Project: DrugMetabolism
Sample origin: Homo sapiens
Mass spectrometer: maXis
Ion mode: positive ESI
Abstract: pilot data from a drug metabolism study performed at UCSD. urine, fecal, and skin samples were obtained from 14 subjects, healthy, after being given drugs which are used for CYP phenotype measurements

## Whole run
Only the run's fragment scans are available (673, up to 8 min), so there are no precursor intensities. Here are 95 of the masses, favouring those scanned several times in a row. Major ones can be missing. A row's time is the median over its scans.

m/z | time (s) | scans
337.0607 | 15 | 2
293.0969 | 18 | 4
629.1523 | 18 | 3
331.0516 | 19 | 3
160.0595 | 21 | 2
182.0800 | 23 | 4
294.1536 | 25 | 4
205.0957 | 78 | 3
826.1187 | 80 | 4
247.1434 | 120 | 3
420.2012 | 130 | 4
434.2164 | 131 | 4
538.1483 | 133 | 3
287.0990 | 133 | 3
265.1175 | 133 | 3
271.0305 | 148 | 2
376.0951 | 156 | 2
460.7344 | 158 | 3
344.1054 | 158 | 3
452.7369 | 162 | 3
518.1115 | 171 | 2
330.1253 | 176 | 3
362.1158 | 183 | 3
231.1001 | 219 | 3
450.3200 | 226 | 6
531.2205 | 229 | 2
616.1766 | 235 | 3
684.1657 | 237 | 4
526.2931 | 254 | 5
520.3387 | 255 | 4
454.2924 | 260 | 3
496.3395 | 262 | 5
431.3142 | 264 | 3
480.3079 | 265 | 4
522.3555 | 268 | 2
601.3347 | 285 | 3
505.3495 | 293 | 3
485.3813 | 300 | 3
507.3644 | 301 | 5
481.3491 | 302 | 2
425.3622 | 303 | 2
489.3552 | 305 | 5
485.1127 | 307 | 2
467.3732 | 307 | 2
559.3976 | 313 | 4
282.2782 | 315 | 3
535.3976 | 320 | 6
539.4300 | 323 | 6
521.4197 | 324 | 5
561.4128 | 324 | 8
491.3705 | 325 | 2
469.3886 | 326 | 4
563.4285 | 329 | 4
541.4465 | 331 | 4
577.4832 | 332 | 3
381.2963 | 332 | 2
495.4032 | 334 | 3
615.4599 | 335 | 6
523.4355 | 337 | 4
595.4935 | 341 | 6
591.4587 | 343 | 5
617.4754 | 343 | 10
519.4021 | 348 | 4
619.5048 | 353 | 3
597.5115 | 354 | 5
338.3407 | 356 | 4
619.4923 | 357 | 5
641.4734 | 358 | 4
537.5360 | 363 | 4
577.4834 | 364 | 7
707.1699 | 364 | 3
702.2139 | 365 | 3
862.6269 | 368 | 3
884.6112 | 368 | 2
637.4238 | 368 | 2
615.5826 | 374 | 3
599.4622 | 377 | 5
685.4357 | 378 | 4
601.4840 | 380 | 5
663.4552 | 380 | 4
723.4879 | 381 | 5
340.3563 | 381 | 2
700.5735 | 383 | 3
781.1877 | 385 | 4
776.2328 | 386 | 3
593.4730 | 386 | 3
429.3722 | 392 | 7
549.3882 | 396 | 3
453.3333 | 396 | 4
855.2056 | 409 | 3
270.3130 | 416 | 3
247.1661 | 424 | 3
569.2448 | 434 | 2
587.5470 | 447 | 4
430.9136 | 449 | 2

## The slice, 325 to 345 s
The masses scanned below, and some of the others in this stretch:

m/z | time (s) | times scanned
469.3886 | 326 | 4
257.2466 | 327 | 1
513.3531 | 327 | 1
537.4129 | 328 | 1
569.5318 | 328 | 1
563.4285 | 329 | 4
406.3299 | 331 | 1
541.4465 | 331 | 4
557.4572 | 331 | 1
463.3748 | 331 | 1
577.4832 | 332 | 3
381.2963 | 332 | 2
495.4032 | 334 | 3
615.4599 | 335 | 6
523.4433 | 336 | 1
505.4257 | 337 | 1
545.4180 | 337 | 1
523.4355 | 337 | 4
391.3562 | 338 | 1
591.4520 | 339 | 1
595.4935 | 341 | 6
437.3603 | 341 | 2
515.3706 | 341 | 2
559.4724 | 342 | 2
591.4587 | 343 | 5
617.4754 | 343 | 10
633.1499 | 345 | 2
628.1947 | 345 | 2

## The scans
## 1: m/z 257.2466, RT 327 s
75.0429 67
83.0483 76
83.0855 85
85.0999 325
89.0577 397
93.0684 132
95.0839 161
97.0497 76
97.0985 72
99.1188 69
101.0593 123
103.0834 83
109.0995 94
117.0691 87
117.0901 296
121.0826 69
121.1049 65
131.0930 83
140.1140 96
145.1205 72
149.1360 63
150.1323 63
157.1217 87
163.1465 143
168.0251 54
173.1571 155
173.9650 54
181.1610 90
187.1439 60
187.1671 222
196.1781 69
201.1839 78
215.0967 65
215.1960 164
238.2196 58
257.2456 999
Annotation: Composition C16H33O2+; not identified further.

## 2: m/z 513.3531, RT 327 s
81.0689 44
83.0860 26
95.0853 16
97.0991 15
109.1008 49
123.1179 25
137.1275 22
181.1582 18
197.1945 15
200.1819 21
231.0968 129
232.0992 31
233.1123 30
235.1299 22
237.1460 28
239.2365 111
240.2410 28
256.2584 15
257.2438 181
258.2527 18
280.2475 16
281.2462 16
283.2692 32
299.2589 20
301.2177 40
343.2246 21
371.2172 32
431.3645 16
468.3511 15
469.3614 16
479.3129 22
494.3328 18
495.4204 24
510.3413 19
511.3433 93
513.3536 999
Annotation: Best ion formula, uncertain: C32H49O5+. A better scan would help confirm this.

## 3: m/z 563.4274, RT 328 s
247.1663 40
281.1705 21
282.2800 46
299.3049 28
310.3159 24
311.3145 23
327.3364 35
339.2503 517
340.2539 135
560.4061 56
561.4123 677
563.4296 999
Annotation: C32H60NaO6+; most likely C32H60O6 as [M+Na]+. No structure assigned.

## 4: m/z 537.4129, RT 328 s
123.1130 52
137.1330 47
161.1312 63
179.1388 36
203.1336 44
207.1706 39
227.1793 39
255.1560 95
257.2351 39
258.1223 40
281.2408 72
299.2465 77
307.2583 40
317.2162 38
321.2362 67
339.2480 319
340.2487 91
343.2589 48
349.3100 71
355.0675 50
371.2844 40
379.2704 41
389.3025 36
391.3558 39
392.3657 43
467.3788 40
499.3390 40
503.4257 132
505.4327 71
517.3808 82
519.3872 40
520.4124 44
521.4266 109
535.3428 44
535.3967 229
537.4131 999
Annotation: Best ion formula, uncertain: C30H58NaO6+. This ion alone may not settle the call.

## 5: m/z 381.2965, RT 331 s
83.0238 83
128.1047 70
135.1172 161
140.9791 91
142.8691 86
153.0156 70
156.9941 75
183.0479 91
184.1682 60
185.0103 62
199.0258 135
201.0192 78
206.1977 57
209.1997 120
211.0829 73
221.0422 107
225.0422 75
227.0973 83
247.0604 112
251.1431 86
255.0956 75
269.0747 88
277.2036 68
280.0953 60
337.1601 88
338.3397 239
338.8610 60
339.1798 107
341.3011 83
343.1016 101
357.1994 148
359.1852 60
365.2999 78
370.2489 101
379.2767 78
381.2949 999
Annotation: Composition C21H42NaO4+; not identified further. This ion alone may not settle the call.

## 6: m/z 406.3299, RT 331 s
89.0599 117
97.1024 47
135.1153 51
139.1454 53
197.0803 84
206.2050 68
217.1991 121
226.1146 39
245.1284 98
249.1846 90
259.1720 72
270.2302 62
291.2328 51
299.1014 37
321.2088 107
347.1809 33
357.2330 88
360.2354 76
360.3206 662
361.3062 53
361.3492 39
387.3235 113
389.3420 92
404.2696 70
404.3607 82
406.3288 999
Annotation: Composition C25H44NO3+; not identified further.

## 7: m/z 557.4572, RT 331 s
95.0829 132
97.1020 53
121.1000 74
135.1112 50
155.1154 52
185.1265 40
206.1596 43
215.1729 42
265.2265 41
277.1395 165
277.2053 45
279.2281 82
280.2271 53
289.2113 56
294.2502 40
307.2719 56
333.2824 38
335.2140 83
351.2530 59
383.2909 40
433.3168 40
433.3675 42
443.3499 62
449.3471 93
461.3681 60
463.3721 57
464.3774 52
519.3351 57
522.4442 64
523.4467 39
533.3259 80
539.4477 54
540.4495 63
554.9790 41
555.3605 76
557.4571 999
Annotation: Best ion formula, uncertain: C36H61O4+. A better scan would help confirm this.

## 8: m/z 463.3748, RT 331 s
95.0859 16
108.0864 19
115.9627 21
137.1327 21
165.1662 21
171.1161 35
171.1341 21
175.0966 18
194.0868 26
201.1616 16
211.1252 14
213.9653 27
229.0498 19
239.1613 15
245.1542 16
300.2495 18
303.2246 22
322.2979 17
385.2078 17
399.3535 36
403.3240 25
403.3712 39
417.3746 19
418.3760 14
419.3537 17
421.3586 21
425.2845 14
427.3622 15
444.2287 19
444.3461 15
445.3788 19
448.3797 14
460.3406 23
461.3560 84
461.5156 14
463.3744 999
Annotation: Best ion formula, uncertain: C29H51O4+. A better scan would help confirm this.

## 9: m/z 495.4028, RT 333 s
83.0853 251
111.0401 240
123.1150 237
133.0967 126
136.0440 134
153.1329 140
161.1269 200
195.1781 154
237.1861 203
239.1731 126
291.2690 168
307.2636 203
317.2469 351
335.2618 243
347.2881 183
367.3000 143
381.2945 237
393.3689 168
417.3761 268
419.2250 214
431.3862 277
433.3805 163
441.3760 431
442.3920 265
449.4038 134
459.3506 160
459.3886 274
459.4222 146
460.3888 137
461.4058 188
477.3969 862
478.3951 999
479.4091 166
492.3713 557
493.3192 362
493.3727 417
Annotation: Best ion formula, uncertain: C30H55O5+. Much of the strong signal is not assigned to this ion.

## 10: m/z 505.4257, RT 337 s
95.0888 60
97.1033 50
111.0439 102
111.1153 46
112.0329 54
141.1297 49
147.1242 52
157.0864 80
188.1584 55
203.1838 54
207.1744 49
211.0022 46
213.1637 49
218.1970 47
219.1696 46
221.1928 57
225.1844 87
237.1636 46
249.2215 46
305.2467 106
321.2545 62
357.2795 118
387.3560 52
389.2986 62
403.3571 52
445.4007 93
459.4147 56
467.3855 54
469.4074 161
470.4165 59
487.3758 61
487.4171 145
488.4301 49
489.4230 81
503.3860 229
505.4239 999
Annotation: Best ion formula, uncertain: C32H57O4+. A better scan would help confirm this.

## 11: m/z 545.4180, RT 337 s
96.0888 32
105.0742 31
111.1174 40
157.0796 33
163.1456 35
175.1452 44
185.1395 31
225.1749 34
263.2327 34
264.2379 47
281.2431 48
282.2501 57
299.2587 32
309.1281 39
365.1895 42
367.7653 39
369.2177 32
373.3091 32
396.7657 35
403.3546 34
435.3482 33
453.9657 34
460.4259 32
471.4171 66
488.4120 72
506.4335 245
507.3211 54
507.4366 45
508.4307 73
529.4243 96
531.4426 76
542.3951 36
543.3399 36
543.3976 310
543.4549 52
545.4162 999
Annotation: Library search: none. Formula: undetermined. Mass differences fit C2H2O3 to 471.4171. Low-mass fragments fit 111.1174 C8H15+.

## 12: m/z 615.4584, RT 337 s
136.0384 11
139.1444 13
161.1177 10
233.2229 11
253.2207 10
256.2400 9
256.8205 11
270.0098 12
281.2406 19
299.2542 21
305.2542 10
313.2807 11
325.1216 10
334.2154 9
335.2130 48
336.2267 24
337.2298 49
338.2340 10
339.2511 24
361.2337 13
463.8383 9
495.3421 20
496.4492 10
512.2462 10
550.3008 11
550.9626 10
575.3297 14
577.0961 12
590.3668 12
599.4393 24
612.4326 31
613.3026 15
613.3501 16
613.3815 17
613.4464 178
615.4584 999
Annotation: Best ion formula, uncertain: C38H63O6+. A better scan would help confirm this.

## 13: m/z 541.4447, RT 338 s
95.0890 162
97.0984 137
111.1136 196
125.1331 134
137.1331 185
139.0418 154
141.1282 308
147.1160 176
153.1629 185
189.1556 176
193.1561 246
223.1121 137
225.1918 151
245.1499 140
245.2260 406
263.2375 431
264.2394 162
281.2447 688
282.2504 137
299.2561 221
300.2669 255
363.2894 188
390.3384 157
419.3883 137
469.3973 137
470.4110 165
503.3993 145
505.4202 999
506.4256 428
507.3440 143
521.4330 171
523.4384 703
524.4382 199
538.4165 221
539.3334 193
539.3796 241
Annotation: Appears at about the same time as scan 3, and the two masses fit one molecule, C32H60O6, as [M+Na]+ there and [M+H]+ here. That would make the ion C32H61O6+.

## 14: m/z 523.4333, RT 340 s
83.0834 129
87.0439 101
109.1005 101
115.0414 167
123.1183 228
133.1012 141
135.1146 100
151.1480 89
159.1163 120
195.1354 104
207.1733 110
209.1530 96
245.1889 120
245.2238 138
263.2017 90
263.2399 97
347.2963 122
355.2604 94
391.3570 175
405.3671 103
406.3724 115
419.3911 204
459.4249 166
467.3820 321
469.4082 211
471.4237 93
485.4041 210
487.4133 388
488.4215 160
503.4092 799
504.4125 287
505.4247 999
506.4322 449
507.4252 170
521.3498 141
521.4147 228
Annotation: Best ion formula, uncertain: C32H59O5+.

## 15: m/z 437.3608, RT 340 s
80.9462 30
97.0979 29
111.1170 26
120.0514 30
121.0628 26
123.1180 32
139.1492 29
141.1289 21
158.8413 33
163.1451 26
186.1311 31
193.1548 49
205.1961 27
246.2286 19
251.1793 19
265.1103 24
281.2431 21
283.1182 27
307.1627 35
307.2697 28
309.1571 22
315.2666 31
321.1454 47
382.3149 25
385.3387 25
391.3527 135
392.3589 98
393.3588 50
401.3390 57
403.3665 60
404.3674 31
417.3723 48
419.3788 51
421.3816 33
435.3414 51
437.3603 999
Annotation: Best ion formula, uncertain: C27H49O4+.

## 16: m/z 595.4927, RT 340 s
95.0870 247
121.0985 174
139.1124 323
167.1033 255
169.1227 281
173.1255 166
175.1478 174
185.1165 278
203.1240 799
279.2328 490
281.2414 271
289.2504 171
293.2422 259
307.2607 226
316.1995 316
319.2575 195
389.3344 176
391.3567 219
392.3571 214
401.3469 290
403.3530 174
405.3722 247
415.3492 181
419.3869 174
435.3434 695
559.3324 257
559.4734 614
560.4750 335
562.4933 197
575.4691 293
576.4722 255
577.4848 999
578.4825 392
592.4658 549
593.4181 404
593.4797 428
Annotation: Best ion formula, uncertain: C36H67O6+. A better scan would help confirm this.

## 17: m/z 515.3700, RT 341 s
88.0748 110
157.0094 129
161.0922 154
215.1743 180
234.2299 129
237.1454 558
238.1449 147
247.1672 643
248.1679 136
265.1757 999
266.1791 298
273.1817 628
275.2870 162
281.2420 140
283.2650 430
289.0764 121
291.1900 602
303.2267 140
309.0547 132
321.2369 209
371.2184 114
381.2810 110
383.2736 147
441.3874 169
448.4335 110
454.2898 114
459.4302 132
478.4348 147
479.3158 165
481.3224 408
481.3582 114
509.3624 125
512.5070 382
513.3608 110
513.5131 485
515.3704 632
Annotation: Best ion formula, uncertain: C32H51O5+. A better scan would help confirm this. Much of the strong signal is not assigned to this ion.

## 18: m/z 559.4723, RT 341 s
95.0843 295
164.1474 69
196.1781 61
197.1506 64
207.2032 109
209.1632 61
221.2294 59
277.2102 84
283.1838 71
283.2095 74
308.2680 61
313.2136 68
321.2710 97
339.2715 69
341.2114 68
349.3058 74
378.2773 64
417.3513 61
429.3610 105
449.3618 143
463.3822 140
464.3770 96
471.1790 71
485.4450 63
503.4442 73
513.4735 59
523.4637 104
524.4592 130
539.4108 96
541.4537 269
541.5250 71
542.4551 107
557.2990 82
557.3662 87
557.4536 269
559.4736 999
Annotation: Best ion formula, uncertain: C36H63O4+. A better scan would help confirm this.

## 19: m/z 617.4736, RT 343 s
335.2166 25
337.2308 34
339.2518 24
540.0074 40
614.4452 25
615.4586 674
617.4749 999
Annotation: C36H66NaO6+; most likely C36H66O6 as [M+Na]+. No structure assigned.

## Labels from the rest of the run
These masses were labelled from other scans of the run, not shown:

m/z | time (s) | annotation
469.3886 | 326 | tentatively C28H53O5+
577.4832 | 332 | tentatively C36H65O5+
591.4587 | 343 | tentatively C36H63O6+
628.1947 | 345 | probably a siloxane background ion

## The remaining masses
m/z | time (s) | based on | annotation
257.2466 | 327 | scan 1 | probably C16H33O2+
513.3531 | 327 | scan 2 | tentatively C32H49O5+
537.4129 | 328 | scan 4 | tentatively C30H58NaO6+
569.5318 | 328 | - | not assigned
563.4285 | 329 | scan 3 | probably C32H60O6 [M+Na]+
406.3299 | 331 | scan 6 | probably C25H44NO3+
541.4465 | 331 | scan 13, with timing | probably [M+H]+ of the molecule that gives 563.4285 (C32H60O6)
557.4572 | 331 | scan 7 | tentatively C36H61O4+
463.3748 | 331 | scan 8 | tentatively C29H51O4+
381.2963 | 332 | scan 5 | probably C21H42NaO4+
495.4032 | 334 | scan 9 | tentatively C30H55O5+ (the spectrum may be mixed)
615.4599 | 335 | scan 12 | tentatively C38H63O6+
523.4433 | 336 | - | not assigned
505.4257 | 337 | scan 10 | tentatively C32H57O4+
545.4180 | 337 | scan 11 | not assigned
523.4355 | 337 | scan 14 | tentatively C32H59O5+
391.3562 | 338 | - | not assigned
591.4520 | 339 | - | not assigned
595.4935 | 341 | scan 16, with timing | probably [M+H]+ of the molecule that gives 617.4754 (C36H66O6)
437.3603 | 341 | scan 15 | tentatively C27H49O4+
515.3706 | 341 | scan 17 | tentatively C32H51O5+ (the spectrum may be mixed)
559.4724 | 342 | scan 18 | tentatively C36H63O4+
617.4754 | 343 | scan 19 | probably C36H66O6 [M+Na]+
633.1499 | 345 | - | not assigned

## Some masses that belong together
- At 329 s, 2 masses probably come from one molecule, C32H60O6: 563.4285 [M+Na]+ and 541.4465 [M+H]+.
- At 343 s, 2 masses probably come from one molecule, C36H66O6: 617.4754 [M+Na]+ and 595.4935 [M+H]+.